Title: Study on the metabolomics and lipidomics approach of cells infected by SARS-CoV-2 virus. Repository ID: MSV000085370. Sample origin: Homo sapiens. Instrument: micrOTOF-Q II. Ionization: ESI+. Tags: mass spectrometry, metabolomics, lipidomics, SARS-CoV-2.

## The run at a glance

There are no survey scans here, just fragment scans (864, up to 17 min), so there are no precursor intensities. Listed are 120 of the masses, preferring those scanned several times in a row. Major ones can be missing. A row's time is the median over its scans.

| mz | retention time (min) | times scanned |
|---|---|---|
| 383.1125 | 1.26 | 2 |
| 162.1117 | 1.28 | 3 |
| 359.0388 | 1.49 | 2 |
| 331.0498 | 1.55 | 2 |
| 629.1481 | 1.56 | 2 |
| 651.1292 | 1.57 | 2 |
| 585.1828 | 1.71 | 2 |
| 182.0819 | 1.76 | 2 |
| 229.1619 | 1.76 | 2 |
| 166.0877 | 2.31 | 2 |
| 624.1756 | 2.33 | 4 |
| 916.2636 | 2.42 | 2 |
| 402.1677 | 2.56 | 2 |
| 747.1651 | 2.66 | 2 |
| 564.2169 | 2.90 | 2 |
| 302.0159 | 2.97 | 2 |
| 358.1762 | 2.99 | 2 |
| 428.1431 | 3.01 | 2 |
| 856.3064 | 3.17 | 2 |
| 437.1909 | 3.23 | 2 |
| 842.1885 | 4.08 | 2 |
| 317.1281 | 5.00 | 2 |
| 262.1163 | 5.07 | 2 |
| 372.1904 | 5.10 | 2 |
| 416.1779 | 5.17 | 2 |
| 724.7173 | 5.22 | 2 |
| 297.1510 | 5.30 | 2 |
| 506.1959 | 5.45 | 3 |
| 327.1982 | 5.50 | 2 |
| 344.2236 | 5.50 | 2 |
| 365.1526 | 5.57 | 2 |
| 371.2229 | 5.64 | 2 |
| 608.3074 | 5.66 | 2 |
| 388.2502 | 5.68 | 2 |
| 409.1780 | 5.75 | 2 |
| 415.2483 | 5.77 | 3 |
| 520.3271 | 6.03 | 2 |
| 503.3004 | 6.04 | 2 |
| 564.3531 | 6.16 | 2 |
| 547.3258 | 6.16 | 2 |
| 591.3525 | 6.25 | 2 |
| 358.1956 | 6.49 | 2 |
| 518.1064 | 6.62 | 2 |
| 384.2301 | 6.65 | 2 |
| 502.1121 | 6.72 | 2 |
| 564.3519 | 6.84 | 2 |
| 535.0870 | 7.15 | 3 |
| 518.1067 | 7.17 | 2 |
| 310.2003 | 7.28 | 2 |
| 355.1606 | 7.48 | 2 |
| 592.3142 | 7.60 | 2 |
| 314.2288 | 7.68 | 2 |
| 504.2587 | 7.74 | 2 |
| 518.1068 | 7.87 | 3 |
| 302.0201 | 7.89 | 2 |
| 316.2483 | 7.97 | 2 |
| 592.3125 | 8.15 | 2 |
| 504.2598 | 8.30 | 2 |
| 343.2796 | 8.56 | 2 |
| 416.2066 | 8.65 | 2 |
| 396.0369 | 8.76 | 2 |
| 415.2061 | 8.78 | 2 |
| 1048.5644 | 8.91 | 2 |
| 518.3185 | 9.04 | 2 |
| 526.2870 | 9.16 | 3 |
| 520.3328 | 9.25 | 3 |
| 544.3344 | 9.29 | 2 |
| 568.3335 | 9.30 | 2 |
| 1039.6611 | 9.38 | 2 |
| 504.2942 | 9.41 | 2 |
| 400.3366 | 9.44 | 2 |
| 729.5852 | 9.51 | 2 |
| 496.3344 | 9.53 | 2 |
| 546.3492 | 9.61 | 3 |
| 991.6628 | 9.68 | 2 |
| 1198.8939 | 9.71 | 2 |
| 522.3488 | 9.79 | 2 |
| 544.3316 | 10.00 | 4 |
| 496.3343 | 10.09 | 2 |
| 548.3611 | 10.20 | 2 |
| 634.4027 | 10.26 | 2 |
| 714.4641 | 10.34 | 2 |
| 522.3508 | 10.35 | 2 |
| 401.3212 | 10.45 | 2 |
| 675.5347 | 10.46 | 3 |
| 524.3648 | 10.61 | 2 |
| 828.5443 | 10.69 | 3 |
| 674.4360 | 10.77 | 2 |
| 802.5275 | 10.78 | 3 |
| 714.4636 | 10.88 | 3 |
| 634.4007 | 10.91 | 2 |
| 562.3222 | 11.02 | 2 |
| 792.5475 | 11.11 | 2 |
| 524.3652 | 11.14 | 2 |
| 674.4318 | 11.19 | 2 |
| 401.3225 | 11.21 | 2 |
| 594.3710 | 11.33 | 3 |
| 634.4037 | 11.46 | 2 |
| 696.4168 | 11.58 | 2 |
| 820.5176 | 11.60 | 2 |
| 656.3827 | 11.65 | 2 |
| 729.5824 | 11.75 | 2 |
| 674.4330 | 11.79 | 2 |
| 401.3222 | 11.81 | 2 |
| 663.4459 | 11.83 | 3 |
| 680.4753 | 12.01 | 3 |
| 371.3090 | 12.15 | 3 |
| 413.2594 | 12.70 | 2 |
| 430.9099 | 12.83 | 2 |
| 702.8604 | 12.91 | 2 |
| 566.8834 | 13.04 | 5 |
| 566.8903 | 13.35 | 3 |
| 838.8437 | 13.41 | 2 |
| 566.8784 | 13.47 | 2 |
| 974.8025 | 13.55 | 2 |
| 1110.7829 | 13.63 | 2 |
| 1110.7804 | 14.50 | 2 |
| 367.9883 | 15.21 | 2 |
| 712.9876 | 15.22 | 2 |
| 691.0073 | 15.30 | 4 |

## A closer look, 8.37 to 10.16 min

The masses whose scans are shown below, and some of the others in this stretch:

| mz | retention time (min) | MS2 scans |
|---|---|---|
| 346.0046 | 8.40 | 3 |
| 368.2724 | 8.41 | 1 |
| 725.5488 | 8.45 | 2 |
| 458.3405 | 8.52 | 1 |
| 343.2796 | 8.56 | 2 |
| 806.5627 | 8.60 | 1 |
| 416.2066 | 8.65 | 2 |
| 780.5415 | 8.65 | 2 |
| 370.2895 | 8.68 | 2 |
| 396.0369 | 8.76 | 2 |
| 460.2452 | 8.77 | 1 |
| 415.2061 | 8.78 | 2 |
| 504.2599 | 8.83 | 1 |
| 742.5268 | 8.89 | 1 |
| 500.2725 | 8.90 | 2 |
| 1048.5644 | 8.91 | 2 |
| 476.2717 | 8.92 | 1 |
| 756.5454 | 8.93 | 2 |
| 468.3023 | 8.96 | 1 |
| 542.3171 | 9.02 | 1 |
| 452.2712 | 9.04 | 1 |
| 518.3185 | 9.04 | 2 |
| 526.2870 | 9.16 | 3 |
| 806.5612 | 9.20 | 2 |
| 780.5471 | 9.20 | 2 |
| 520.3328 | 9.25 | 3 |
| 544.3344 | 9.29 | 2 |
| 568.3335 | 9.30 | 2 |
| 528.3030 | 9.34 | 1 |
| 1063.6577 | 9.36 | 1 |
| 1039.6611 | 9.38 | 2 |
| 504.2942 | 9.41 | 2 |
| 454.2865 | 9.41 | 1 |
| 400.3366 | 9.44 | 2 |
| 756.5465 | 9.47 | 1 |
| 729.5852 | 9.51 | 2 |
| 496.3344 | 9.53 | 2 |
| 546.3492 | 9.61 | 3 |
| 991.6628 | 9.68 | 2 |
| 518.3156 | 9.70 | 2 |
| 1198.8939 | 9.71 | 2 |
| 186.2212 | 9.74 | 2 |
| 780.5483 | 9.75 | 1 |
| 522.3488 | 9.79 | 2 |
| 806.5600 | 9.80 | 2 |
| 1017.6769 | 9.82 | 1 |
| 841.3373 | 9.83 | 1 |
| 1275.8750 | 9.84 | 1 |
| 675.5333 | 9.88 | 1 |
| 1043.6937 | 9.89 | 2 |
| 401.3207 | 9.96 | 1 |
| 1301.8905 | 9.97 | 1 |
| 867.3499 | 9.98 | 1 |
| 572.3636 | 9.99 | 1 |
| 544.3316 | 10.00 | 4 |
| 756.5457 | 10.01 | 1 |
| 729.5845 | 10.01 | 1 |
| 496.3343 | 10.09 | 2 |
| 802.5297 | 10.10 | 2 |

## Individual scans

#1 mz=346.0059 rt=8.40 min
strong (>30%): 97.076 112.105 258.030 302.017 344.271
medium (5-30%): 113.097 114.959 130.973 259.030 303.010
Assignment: Losses from the precursor: CO2 to 302.017. Low-mass fragments fit 97.076 C5H9N2+. No formula scored well. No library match.

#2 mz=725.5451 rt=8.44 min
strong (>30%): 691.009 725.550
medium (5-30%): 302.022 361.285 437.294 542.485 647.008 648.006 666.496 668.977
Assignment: No formula scored well. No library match.

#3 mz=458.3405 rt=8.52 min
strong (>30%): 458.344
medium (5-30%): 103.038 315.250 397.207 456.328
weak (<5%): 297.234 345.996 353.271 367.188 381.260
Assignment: Low-mass fragments fit 103.038 C4H7O3+. No formula scored well. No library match.

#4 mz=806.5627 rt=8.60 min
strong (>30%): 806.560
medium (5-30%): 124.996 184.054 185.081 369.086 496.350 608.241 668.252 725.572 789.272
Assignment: Ion formula probably C46H81NO8P+. This scan alone may not settle the call.

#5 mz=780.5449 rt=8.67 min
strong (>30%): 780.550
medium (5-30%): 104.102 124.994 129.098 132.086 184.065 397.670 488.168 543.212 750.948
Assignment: Ion formula probably C44H79NO8P+. This scan alone may not settle the call.

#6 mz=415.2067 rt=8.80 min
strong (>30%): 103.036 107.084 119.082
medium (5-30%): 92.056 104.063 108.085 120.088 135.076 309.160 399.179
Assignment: Ion formula probably C24H31O6+. Much of the strong signal is not assigned to this ion.

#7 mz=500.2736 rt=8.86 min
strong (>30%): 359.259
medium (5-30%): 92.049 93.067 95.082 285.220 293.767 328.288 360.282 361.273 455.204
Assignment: [M+H]+ of LPE 20:5, C25H42NO7P (rule-based lipid annotation).
Peak formulas, by exact mass: 92.049 = C6H6N+; 285.220 = C20H29O+; 361.273 = C23H37O3+

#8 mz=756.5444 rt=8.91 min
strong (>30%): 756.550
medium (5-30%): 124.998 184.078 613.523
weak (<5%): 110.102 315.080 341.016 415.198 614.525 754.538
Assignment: Ion formula probably C42H79NO8P+. This scan alone may not settle the call.

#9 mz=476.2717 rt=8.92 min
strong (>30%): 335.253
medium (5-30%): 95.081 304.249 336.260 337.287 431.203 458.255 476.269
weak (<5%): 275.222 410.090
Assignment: LPE 18:3, C23H42NO7P, [M+H]+; lysophosphatidylethanolamine by its class-specific fragments.

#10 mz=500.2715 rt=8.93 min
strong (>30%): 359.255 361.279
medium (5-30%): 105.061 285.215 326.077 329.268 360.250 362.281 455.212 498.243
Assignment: LPE 20:5, C25H42NO7P, [M+H]+; lysophosphatidylethanolamine by its class-specific fragments.
Peak formulas, by exact mass: 329.268 = C19H37O4+; 359.255 = C23H35O3+; 360.250 = C22H34NO3+

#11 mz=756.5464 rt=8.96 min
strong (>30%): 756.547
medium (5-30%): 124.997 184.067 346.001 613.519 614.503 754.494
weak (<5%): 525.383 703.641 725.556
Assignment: C42H79NO8P+; most likely C42H78NO8P as [M+H]+. No structure assigned.

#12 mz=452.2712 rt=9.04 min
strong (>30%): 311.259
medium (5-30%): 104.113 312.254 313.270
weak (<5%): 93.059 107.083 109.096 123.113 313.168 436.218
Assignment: lysophosphatidylethanolamine; LPE 16:1; C21H42NO7P; [M+H]+.

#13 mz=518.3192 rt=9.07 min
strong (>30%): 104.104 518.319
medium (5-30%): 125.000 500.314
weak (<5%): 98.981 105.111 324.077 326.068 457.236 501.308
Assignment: Ion formula C26H49NO7P+; adduct and structure open.

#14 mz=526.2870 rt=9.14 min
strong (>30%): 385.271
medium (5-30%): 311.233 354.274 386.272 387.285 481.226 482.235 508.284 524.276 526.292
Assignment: Lipid: LPE 22:6 (C27H44NO7P, [M+H]+).
Peak formulas, by exact mass: 385.271 = C25H37O3+; 387.285 = C25H39O3+; 526.292 = C27H45NO7P+ precursor

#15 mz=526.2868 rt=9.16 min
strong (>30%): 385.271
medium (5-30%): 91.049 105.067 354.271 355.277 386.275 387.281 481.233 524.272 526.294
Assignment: Fragments are those of a lysophosphatidylethanolamine. Mass fits LPE 22:6, C27H44NO7P, as [M+H]+.
Peak formulas, by exact mass: 385.271 = C25H37O3+; 481.233 = C25H38O7P+; 526.294 = C27H45NO7P+ precursor

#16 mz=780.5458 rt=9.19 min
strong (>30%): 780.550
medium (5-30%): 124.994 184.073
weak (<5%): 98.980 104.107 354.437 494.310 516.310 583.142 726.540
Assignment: Fragments are those of a phosphatidylcholine. Mass fits PC 36:5, C44H78NO8P, as [M+H]+.
Peak formulas, by exact mass: 104.107 = C5H14NO+; 184.073 = C5H15NO4P+; 726.540 = C41H77NO7P+; 780.550 = C44H79NO8P+ precursor

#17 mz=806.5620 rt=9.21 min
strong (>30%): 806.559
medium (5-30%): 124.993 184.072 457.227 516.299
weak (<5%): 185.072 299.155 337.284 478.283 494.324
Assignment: Level 3: PC 38:6 | C46H80NO8P | [M+H]+.
Peak formulas, by exact mass: 184.072 = C5H15NO4P+; 337.284 = C18H42O3P+; 478.283 = C27H43O5P+•; 494.324 = C24H49NO7P+; 516.299 = C30H45O5P+•; 806.559 = C46H81NO8P+ precursor

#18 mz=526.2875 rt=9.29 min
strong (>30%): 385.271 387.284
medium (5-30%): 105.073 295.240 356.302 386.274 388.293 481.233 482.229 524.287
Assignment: Lipid: LPE 22:6 (C27H44NO7P, [M+H]+).
Peak formulas, by exact mass: 385.271 = C25H37O3+; 481.233 = C25H38O7P+; 482.229 = C24H37NO7P+

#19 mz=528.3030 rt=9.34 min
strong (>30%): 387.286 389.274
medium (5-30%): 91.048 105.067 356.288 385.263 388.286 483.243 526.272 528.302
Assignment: Lipid: LPE 22:5 (C27H46NO7P, [M+H]+). The chain is known only by its carbons and double bonds.
Peak formulas, by exact mass: 387.286 = C25H39O3+; 528.302 = C27H47NO7P+ precursor

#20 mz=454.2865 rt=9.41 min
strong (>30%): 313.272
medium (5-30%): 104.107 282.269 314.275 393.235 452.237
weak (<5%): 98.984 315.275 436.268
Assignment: LPE 16:0, C21H44NO7P, [M+H]+; lysophosphatidylethanolamine by its class-specific fragments.
Peak formulas, by exact mass: 313.272 = C19H37O3+

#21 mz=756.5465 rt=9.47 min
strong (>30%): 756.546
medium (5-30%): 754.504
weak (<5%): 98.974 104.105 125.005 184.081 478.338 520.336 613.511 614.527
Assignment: Ion formula probably C42H79NO8P+. This scan alone may not settle the call.

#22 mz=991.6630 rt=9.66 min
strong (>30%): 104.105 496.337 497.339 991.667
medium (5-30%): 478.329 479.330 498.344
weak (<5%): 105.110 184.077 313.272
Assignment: Ion formula C48H101N2O14P2+; adduct and structure open. Confidence 0.98. Class: Glycerophospholipids.
Peak formulas, by exact mass: 104.105 = C5H14NO+; 313.272 = C19H37O3+; 991.667 = C48H101N2O14P2+ precursor

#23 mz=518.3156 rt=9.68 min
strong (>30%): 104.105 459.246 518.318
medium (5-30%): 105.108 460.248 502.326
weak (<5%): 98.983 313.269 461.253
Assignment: Probably LPC 16:0, C24H50NO7P, as [M+Na]+. This scan alone may not settle the call. Confidence 0.71.
Peak formulas, by exact mass: 459.246 = C21H41NaO7P+; 518.318 = C24H50NNaO7P+ precursor

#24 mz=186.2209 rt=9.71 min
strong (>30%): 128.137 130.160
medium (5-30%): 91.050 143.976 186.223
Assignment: Ion formula C12H28N+; adduct and structure open. This scan alone may not settle the call.

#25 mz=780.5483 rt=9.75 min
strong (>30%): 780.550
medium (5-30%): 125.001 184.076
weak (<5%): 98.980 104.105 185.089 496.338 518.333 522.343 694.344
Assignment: C44H79NO8P+; most likely C44H78NO8P as [M+H]+. No structure assigned.

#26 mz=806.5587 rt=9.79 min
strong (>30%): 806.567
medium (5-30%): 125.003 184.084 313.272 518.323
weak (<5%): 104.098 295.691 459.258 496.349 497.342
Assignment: C46H81NO8P+; most likely C46H80NO8P as [M+H]+. No structure assigned. This scan alone may not settle the call. Confidence 0.75.
Peak formulas, by exact mass: 313.272 = C19H37O3+; 518.323 = C26H49NO7P+; 806.567 = C46H81NO8P+ precursor

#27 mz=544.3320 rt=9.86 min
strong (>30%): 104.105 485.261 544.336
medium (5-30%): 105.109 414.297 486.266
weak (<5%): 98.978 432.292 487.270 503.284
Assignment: Tentatively the lipid LPC 18:1 (C26H52NO7P, [M+Na]+). Another ion of the same compound would help confirm this. Confidence 0.51.
Peak formulas, by exact mass: 485.261 = C23H43NaO7P+

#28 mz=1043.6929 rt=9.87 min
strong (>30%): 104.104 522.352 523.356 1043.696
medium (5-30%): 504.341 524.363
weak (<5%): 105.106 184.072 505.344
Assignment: Ion formula C52H105N2O14P2+; adduct and structure open. Much of the strong signal is not assigned to this ion.

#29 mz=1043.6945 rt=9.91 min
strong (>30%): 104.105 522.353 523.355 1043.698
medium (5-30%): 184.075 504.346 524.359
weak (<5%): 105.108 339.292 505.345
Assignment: Ion formula C52H105N2O14P2+; adduct and structure open. Much of the strong signal is not assigned to this ion.

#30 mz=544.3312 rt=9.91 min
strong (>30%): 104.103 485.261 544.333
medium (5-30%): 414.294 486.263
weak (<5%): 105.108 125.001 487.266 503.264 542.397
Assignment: Tentatively the lipid LPC 18:1 (C26H52NO7P, [M+Na]+). Another ion of the same compound would help confirm this. Confidence 0.54.
Peak formulas, by exact mass: 485.261 = C23H43NaO7P+; 544.333 = C26H52NNaO7P+ precursor

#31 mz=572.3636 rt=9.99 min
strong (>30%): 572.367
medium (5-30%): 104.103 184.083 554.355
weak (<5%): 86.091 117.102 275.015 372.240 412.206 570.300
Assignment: Ion formula probably C28H56NNaO7P+.

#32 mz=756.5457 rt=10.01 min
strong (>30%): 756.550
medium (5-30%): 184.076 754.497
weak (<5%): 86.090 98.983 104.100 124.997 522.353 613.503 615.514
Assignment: Ion formula C42H79NO8P+; adduct and structure open.

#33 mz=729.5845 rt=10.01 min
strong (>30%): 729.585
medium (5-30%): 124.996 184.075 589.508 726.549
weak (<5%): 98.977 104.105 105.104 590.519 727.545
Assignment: Probably SM 36:2;O2, C41H81N2O6P, as [M+H]+.

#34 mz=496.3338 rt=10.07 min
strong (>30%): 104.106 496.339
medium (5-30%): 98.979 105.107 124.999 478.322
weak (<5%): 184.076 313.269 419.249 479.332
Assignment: Ion formula C24H51NO7P+; adduct and structure open. Confidence 0.98. Class: Glycerophospholipids.
Peak formulas, by exact mass: 104.106 = C5H14NO+; 124.999 = C2H6O4P+; 496.339 = C24H51NO7P+ precursor

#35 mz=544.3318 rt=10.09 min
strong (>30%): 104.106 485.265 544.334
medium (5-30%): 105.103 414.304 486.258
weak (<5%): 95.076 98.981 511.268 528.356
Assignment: Ion formula C26H52NNaO7P+; adduct and structure open.

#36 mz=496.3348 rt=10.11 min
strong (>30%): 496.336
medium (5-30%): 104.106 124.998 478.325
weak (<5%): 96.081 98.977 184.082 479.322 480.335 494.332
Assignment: Ion formula C24H51NO7P+; adduct and structure open. Confidence 0.98.
Peak formulas, by exact mass: 104.106 = C5H14NO+; 124.998 = C2H6O4P+; 478.325 = C24H49NO6P+; 496.336 = C24H51NO7P+ precursor

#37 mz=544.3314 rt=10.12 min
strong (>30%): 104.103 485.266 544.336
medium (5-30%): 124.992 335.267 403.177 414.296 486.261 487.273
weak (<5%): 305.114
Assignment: Ion formula C26H52NNaO7P+; adduct and structure open.

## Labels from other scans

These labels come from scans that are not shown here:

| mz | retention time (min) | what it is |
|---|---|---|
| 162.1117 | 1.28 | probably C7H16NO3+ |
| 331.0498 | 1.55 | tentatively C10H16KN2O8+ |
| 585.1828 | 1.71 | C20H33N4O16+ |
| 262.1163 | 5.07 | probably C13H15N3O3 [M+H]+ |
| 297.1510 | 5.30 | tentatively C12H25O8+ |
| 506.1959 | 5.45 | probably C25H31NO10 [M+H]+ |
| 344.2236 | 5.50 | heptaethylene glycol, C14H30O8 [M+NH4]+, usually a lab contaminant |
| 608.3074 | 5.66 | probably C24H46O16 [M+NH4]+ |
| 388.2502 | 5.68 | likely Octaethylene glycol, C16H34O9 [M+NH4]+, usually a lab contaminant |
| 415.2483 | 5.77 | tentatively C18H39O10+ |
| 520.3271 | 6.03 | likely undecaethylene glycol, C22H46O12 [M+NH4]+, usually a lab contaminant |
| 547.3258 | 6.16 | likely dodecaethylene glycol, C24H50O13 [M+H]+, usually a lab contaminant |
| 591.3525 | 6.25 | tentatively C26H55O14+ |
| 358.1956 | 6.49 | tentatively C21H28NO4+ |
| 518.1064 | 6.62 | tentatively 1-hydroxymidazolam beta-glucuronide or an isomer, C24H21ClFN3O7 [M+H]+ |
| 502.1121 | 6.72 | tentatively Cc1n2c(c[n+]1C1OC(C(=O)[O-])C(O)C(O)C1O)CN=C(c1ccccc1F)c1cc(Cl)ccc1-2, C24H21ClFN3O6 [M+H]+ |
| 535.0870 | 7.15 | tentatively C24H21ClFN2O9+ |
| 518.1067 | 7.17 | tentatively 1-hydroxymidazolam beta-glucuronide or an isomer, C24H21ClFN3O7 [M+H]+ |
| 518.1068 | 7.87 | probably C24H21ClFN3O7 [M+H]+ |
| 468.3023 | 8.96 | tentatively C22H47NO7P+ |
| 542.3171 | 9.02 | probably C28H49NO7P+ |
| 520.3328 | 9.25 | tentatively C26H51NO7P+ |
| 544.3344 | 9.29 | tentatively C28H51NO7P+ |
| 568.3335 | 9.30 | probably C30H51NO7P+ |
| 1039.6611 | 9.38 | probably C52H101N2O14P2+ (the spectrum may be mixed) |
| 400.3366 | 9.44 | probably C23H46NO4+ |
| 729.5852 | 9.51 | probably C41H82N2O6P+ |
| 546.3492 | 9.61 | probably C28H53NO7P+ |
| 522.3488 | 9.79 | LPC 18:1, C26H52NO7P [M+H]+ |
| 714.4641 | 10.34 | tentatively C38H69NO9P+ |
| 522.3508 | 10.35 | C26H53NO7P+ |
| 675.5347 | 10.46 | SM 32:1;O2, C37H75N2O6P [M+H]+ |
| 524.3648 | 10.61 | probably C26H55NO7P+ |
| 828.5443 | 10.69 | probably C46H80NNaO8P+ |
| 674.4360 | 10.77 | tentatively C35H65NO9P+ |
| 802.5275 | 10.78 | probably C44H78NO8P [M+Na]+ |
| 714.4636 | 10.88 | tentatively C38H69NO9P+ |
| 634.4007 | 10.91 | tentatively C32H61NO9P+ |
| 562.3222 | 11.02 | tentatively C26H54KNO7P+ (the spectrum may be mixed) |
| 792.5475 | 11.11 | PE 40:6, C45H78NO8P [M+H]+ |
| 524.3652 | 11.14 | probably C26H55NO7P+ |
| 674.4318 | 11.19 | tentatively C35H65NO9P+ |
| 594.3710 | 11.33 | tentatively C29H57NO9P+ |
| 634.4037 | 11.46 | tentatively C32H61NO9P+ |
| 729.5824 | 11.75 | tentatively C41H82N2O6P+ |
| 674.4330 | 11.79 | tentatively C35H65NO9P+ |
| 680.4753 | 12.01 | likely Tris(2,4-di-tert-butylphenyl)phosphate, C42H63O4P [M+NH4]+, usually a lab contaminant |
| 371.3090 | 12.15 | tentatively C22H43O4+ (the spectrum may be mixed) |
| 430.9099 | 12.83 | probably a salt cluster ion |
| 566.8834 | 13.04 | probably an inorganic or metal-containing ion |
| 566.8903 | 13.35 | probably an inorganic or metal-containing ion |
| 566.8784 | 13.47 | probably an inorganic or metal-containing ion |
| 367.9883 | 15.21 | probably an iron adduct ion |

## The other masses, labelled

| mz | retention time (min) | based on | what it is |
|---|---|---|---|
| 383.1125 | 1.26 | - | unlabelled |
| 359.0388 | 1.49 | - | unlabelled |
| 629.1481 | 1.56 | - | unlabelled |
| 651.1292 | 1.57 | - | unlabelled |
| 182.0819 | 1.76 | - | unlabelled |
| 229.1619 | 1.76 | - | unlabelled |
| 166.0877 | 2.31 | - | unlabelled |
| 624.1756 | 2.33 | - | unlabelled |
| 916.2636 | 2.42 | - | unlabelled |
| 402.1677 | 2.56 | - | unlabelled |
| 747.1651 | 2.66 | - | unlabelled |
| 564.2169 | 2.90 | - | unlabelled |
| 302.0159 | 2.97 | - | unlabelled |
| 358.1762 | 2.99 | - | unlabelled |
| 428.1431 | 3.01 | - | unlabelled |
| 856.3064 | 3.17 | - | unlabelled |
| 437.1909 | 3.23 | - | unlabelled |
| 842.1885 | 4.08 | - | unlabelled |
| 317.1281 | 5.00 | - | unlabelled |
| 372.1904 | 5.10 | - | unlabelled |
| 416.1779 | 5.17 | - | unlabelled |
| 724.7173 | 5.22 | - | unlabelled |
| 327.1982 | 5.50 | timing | probably [M+H]+ of the molecule that gives 344.2236 (heptaethylene glycol), usually a lab contaminant |
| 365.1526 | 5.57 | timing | probably [M+K]+ of the molecule that gives 344.2236 (heptaethylene glycol), usually a lab contaminant |
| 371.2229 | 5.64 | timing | probably [M+H]+ of the molecule that gives 388.2502 (likely Octaethylene glycol), usually a lab contaminant |
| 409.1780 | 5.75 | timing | probably [M+K]+ of the molecule that gives 388.2502 (likely Octaethylene glycol), usually a lab contaminant |
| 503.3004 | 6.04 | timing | probably [M+H]+ of the molecule that gives 520.3271 (likely undecaethylene glycol), usually a lab contaminant |
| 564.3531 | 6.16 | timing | probably [M+NH4]+ of the molecule that gives 547.3258 (likely dodecaethylene glycol), usually a lab contaminant |
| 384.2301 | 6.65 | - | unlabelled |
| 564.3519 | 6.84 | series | probably a PEG-type polymer or detergent, in a series with steps of C2H4O |
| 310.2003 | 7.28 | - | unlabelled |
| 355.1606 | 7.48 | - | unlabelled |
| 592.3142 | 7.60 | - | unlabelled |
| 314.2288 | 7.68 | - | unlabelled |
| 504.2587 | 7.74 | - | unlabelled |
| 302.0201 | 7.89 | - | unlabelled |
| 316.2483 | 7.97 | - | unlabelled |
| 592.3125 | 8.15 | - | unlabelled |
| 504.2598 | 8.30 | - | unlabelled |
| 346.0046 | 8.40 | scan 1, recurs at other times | unlabelled (perhaps background, or a peak's tail) |
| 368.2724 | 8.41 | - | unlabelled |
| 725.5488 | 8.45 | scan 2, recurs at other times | unlabelled (perhaps background, or a peak's tail) |
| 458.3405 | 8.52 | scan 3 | unlabelled |
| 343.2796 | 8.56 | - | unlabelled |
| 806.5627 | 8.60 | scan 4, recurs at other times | tentatively C46H81NO8P+ (perhaps background, or a peak's tail) |
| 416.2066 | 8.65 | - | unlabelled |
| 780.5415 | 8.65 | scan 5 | tentatively C44H79NO8P+ |
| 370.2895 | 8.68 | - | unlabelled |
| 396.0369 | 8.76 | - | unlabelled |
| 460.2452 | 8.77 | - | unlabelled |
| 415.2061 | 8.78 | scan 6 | tentatively C24H31O6+ (the spectrum may be mixed) |
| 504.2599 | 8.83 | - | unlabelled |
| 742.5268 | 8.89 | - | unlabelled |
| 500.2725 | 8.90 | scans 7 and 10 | LPE 20:5, C25H42NO7P [M+H]+ |
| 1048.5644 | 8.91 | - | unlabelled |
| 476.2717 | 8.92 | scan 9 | LPE 18:3, C23H42NO7P [M+H]+ |
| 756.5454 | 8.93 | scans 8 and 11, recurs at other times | probably C42H78NO8P [M+H]+ (perhaps background, or a peak's tail) |
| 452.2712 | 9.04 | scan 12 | LPE 16:1, C21H42NO7P [M+H]+ |
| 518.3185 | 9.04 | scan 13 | probably C26H49NO7P+ |
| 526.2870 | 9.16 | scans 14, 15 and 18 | LPE 22:6, C27H44NO7P [M+H]+ |
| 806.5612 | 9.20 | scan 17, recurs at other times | PC 38:6, C46H80NO8P [M+H]+ (perhaps background, or a peak's tail) |
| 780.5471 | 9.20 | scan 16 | PC 36:5, C44H78NO8P [M+H]+ |
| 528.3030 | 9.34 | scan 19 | LPE 22:5, C27H46NO7P [M+H]+ |
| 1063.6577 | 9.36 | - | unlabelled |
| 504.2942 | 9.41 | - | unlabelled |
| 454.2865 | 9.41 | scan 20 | LPE 16:0, C21H44NO7P [M+H]+ |
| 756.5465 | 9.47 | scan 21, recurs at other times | tentatively C42H79NO8P+ (perhaps background, or a peak's tail) |
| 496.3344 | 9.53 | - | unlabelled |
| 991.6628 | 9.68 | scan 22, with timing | probably [2M+H]+ of the molecule that gives 518.3156 (likely LPC 16:0) |
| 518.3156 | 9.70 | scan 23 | likely LPC 16:0, C24H50NO7P [M+Na]+ |
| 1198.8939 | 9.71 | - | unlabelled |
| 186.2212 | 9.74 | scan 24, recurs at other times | probably C12H28N+ (perhaps background, or a peak's tail) |
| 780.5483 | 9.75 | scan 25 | probably C44H78NO8P [M+H]+ |
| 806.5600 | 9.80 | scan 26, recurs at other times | probably C46H80NO8P [M+H]+ (perhaps background, or a peak's tail) |
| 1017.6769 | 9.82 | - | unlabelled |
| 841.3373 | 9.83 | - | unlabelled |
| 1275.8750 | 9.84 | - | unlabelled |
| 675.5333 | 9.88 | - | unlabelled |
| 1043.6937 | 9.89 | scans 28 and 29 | probably C52H105N2O14P2+ (the spectrum may be mixed) |
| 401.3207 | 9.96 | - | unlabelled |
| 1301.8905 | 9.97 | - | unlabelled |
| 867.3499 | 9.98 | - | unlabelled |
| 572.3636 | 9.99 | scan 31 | tentatively C28H56NNaO7P+ |
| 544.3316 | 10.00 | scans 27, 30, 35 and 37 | tentatively LPC 18:1, C26H52NO7P [M+Na]+ |
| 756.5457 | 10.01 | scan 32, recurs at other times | probably C42H79NO8P+ (perhaps background, or a peak's tail) |
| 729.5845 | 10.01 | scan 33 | likely SM 36:2;O2, C41H81N2O6P [M+H]+ |
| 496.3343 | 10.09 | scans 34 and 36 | C24H51NO7P+ |
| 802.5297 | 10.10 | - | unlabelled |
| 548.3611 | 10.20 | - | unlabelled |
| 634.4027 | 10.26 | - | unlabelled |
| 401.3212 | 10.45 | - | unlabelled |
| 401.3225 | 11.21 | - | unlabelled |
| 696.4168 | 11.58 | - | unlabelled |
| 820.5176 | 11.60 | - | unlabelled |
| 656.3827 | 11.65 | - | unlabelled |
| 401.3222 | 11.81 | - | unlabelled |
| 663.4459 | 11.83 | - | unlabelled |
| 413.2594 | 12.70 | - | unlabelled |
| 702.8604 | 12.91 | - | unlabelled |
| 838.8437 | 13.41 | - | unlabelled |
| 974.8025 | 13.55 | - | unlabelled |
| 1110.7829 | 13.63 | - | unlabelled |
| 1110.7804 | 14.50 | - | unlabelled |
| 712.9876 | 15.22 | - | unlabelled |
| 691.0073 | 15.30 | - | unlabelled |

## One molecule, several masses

- At 5.50 min, 3 masses probably come from one molecule, heptaethylene glycol (C14H30O8), usually a lab contaminant: 344.2236 [M+NH4]+, 327.1982 [M+H]+ and 365.1526 [M+K]+.
- At 5.68 min, 3 masses probably come from one molecule, likely Octaethylene glycol (C16H34O9), usually a lab contaminant: 388.2502 [M+NH4]+, 371.2229 [M+H]+ and 409.1780 [M+K]+.
- At 6.03 min, 2 masses probably come from one molecule, likely undecaethylene glycol (C22H46O12), usually a lab contaminant: 520.3271 [M+NH4]+ and 503.3004 [M+H]+.
- At 6.16 min, 2 masses probably come from one molecule, likely dodecaethylene glycol (C24H50O13), usually a lab contaminant: 547.3258 [M+H]+ and 564.3531 [M+NH4]+.
- At 9.70 min, 2 masses probably come from one molecule, likely LPC 16:0 (C24H50NO7P): 518.3156 [M+Na]+ and 991.6628 [2M+H]+.